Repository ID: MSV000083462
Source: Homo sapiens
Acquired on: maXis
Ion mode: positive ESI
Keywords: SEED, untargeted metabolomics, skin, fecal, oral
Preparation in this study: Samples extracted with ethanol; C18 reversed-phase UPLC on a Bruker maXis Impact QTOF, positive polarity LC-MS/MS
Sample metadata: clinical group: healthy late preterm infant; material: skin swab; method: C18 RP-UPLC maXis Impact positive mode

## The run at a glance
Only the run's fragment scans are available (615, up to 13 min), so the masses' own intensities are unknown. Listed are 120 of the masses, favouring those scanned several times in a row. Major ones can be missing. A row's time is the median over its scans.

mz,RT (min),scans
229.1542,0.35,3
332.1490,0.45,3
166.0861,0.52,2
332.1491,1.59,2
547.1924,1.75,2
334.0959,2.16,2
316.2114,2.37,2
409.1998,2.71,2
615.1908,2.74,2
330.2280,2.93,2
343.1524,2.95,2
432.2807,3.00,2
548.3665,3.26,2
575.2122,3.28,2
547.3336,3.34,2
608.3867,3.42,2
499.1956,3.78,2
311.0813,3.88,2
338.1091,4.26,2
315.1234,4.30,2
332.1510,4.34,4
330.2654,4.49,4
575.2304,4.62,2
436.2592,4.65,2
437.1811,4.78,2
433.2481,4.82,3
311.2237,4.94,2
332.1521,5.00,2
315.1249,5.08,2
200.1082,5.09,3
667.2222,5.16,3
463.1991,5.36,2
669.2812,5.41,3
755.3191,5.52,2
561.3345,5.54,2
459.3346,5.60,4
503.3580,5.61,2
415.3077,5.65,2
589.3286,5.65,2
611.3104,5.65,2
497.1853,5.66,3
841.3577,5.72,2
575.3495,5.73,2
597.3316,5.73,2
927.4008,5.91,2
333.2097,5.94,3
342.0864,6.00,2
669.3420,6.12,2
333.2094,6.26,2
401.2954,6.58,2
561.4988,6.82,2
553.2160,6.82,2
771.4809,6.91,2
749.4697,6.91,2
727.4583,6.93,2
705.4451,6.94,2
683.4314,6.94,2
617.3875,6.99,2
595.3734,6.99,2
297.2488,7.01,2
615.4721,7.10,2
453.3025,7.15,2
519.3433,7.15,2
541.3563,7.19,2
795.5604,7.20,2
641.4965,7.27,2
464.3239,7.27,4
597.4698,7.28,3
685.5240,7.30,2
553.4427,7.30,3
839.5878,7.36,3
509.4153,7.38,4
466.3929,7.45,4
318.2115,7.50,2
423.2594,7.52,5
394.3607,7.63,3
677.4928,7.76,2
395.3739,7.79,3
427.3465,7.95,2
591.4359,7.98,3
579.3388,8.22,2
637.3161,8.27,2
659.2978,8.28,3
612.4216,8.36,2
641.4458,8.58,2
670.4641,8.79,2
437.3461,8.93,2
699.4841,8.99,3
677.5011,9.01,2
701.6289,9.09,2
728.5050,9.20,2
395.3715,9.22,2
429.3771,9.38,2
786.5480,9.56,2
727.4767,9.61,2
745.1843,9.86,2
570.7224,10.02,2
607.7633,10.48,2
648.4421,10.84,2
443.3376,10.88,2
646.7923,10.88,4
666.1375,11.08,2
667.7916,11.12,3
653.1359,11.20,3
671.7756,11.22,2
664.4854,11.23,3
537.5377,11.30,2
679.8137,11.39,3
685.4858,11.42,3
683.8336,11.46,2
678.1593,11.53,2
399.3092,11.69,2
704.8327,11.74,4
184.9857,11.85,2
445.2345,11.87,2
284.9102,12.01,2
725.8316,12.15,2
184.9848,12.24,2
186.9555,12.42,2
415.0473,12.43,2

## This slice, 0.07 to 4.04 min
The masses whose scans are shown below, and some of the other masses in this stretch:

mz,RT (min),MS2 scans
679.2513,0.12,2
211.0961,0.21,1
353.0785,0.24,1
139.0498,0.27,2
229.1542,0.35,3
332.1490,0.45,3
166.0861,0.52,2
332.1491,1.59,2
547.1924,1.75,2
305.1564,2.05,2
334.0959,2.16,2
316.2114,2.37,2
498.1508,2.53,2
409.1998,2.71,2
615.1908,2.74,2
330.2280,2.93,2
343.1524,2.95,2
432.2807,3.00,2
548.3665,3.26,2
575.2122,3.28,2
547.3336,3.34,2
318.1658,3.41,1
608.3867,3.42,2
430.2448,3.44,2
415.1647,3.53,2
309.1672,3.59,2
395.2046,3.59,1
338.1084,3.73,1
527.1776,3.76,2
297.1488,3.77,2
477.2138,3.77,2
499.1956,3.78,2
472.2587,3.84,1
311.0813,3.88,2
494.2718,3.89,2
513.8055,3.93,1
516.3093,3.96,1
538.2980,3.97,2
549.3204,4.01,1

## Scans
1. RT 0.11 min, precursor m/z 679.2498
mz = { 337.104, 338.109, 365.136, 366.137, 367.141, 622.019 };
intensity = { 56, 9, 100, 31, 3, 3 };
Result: Formula candidates: C29H43O18+, score 0.09.

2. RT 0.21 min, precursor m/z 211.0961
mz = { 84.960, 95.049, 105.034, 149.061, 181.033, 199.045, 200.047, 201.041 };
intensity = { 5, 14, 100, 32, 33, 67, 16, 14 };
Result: [M+H]+ of C11H14O4, probably 2-(2-Hydroxyethoxy)ethyl benzoate, O=C(OCCOCCO)c1ccccc1. Estimated probability 0.74. Likely class: Benzene and substituted derivatives.
Chance of each structure for C11H14O4 [M+H]+:
2-(2-Hydroxyethoxy)ethyl benzoate, O=C(OCCOCCO)c1ccccc1 74%
not listed 26%
Peaks:
149.061: C9H9O2+
105.034: C7H5O+ benzoyl
95.049: C6H7O+

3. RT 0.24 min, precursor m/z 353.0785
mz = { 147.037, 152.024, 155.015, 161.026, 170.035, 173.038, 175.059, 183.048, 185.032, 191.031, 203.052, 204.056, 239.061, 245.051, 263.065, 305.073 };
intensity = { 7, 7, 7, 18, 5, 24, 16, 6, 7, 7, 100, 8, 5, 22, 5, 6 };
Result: Ion formula probably C15H23NaO2PS2+. This scan alone may not settle the call.

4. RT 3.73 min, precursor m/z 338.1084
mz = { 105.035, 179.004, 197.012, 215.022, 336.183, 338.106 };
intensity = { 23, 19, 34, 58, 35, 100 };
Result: Ion formula probably C18H18NaO5+. What was isolated is the M+1 isotope of that ion.

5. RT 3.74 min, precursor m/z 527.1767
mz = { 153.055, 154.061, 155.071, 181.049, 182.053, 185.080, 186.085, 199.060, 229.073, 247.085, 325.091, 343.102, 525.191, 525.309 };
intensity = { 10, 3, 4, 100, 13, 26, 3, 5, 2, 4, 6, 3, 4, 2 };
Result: [M+H]+ of C24H30O13; a weak lead is COc1cc(C(=O)OCC2OC(Oc3cc(OC)c(OC)c(OC)c3)C(O)C(O)C2O)cc(OC)c1O or something close to it. Estimated probability 0.53. Likely class: Tannins.
Chance of each structure for C24H30O13 [M+H]+:
COc1cc(C(=O)OCC2OC(Oc3cc(OC)c(OC)c(OC)c3)C(O)C(O)C2O)cc(OC)c1O 12%
COc1cc(OC)c(OC2OC(COC(=O)c3cc(OC)c(O)c(OC)c3)C(O)C(O)C2O)c(OC)c1 (in silico) 4%
not listed 84%
Peaks:
325.091: C15H17O8+
199.060: C9H11O5+
185.080: C9H13O4+
181.049: C9H9O4+
155.071: C8H11O3+
153.055: C8H9O3+

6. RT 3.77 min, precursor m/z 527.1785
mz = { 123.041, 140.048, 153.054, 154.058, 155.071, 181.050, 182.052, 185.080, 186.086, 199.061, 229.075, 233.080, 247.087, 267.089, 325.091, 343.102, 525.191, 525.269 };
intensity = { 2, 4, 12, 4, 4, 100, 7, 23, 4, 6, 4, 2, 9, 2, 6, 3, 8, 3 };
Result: [M+H]+ of C24H30O13; a weak lead is COc1cc(C(=O)OCC2OC(Oc3cc(OC)c(OC)c(OC)c3)C(O)C(O)C2O)cc(OC)c1O or something close to it. Estimated probability 0.53. Likely class: Tannins.
Chance of each structure for C24H30O13 [M+H]+:
COc1cc(C(=O)OCC2OC(Oc3cc(OC)c(OC)c(OC)c3)C(O)C(O)C2O)cc(OC)c1O 12%
COc1cc(OC)c(OC2OC(COC(=O)c3cc(OC)c(O)c(OC)c3)C(O)C(O)C2O)c(OC)c1 (in silico) 4%
not listed 84%
Peaks:
325.091: C15H17O8+
199.061: C9H11O5+
185.080: C9H13O4+
181.050: C9H9O4+
153.054: C8H9O3+

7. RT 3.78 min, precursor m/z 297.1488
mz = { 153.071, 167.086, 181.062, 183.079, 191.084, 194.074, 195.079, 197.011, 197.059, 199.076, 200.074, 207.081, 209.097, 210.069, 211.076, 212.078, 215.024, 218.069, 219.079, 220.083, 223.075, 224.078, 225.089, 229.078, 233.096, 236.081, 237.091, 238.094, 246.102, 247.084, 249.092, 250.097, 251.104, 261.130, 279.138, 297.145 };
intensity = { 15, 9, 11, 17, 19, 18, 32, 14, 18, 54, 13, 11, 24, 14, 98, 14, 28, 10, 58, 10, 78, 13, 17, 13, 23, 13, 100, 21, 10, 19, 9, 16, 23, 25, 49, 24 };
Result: Ion C19H21O3+, likely [M+H]+ of C19H20O3; structure open. Estimated probability 0.87.
Peaks:
279.138: C19H19O2+
261.130: C19H17O+
249.092: C17H13O2+
237.091: C16H13O2+
233.096: C17H13O+
225.089: C15H13O2+
223.075: C15H11O2+
219.079: C16H11O+
211.076: C14H11O2+
209.097: C15H13O+
207.081: C15H11O+
199.076: C13H11O2+
197.059: C13H9O2+
195.079: C14H11O+
191.084: C15H11+
183.079: C13H11O+
167.086: C13H11+
153.071: C12H9+

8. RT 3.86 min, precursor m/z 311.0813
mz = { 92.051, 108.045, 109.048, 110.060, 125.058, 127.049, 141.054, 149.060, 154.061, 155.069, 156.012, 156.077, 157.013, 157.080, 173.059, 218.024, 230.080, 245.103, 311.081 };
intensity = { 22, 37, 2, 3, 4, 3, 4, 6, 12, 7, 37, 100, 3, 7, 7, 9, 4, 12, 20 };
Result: [M+H]+ of C12H14N4O4S, probably Sulfadimethoxine, COc1cc(NS(=O)(=O)c2ccc(N)cc2)nc(OC)n1. Estimated probability 0.79. Likely class: Benzene and substituted derivatives.
Chance of each structure for C12H14N4O4S [M+H]+:
Sulfadimethoxine, COc1cc(NS(=O)(=O)c2ccc(N)cc2)nc(OC)n1 79%
sulphamoprine, COc1cc(OC)nc(NS(=O)(=O)c2ccc(N)cc2)n1 9%
Sulfadoxine, COc1ncnc(NS(=O)(=O)c2ccc(N)cc2)c1OC 5%
not listed 7%
Peaks:
311.081: precursor
245.103: C12H13N4O2+
218.024: C6H8N3O4S+
156.077: C6H10N3O2+
156.012: C6H6NO2S+
154.061: C6H8N3O2+
149.060: C9H9O2+
108.045: C6H6NO+
92.051: C6H6N+

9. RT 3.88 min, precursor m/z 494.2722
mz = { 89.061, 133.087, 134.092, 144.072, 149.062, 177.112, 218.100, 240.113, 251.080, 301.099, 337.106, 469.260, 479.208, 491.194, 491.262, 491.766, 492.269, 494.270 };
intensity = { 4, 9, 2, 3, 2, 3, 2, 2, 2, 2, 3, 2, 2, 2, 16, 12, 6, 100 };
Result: Ion formula probably C24H41NNaO8+. This ion alone may not settle the call.

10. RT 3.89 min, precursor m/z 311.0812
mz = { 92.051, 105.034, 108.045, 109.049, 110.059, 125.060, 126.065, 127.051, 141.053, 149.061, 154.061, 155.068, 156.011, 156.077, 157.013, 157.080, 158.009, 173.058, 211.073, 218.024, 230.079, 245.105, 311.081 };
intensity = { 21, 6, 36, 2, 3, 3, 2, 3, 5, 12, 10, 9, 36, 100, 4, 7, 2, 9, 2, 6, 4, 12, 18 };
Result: [M+H]+ of C12H14N4O4S, probably Sulfadimethoxine, COc1cc(NS(=O)(=O)c2ccc(N)cc2)nc(OC)n1. Estimated probability 0.78. Likely class: Benzene and substituted derivatives.
Chance of each structure for C12H14N4O4S [M+H]+:
Sulfadimethoxine, COc1cc(NS(=O)(=O)c2ccc(N)cc2)nc(OC)n1 78%
sulphamoprine, COc1cc(OC)nc(NS(=O)(=O)c2ccc(N)cc2)n1 9%
Sulfadoxine, COc1ncnc(NS(=O)(=O)c2ccc(N)cc2)c1OC 5%
not listed 8%
Peaks:
311.081: precursor
245.105: C12H13N4O2+
218.024: C6H8N3O4S+
156.077: C6H10N3O2+
156.011: C6H6NO2S+
154.061: C6H8N3O2+
149.061: C9H9O2+
108.045: C6H6NO+
105.034: C7H5O+
92.051: C6H6N+

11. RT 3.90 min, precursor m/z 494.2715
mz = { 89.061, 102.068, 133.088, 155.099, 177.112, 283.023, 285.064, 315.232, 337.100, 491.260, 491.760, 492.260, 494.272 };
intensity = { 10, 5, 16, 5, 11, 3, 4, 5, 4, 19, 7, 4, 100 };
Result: Ion formula probably C24H41NNaO8+. This ion alone may not settle the call. Estimated probability 0.67.
Peaks:
494.272: precursor
285.064: C12H13O8+
177.112: C8H17O4+
133.088: C6H13O3+
89.061: C4H9O2+

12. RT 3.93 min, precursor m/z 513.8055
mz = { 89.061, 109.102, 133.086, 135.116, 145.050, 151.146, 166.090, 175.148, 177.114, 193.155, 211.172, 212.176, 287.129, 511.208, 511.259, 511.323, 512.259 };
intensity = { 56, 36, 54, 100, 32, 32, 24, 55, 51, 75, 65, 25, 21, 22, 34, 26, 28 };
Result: Fragments with one fitting formula: 109.102 C8H13+, 89.061 C4H9O2+.

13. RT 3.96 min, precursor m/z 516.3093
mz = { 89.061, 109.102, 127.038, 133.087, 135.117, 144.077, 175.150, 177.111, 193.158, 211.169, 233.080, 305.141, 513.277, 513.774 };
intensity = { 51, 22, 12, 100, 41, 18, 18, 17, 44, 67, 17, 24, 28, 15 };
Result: Fragments with one fitting formula: 89.061 C4H9O2+. Formula candidates: C26H47NO7P+, score 0.42.

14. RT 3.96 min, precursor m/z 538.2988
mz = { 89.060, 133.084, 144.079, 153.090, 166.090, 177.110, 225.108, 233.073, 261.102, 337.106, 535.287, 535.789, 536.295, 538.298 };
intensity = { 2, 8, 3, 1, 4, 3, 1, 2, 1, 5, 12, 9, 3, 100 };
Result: Ion formula probably C26H45NNaO9+. This ion alone may not settle the call.

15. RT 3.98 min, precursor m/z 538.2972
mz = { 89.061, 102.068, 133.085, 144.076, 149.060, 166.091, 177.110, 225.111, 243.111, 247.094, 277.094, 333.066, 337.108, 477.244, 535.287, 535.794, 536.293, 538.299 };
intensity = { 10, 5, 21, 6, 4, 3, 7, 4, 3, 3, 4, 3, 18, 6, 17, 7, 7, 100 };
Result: Ion formula probably C26H45NNaO9+. This ion alone may not settle the call. Estimated probability 0.67.
Peaks:
538.299: precursor
477.244: C24H38NaO8+
277.094: C11H17O8+
177.110: C8H17O4+
149.060: C9H9O2+
133.085: C6H13O3+
89.061: C4H9O2+

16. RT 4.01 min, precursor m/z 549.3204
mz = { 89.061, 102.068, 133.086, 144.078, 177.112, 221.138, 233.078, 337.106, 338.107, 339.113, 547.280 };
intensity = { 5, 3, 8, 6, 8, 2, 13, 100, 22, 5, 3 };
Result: Fragments with one fitting formula: 89.061 C4H9O2+. Formula candidates: C26H49N2O8S+, score 0.09.

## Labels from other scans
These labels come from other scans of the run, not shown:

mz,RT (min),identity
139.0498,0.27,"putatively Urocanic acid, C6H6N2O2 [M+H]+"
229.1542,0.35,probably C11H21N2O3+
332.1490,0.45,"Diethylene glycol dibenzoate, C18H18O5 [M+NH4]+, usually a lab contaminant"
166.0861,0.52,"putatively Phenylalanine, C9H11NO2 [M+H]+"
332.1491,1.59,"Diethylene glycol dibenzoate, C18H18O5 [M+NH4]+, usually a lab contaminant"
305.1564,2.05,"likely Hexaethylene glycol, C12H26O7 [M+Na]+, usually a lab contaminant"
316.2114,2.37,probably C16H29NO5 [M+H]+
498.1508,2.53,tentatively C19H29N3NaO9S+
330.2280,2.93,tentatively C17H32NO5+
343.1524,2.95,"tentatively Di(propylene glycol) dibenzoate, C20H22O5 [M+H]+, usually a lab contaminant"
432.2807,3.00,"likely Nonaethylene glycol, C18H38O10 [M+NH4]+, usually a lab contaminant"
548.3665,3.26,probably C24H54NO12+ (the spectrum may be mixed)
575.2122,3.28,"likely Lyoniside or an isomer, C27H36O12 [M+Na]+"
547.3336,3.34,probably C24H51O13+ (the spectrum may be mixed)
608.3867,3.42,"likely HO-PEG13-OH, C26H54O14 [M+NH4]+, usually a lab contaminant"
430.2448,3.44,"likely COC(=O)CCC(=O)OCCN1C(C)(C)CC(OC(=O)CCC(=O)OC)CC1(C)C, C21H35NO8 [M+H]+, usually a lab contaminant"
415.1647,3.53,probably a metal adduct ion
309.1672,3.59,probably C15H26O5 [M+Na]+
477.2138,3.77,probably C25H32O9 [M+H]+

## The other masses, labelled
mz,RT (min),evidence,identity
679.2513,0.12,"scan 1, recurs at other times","not assigned (perhaps background, or a peak's tail)"
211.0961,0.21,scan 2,"likely 2-(2-Hydroxyethoxy)ethyl benzoate, C11H14O4 [M+H]+, usually a lab contaminant"
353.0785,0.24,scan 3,tentatively C15H23NaO2PS2+
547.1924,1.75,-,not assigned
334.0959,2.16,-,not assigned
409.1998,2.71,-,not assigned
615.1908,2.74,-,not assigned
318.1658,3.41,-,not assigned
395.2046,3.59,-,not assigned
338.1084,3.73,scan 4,perhaps an isotope peak of C18H18NaO5+
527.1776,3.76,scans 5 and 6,"tentatively COc1cc(C(=O)OCC2OC(Oc3cc(OC)c(OC)c(OC)c3)C(O)C(O)C2O)cc(OC)c1O or an isomer, C24H30O13 [M+H]+"
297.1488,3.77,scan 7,probably C19H20O3 [M+H]+
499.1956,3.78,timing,probably [M+Na]+ of the molecule that gives 477.2138 (C25H32O9)
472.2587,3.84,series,"probably an ethoxylated polymer, one of a series with steps of C2H4O"
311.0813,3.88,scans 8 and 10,"likely Sulfadimethoxine, C12H14N4O4S [M+H]+, often an added standard"
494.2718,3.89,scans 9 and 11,"tentatively C24H41NNaO8+, in a PEG-type series, so probably a contaminant"
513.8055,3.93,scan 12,not assigned
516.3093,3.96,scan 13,not assigned
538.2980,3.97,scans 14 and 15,"tentatively C26H45NNaO9+, in a PEG-type series, so probably a contaminant"
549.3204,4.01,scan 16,not assigned

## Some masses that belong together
- At 3.77 min, 2 masses probably come from one molecule, C25H32O9: 477.2138 [M+H]+ and 499.1956 [M+Na]+.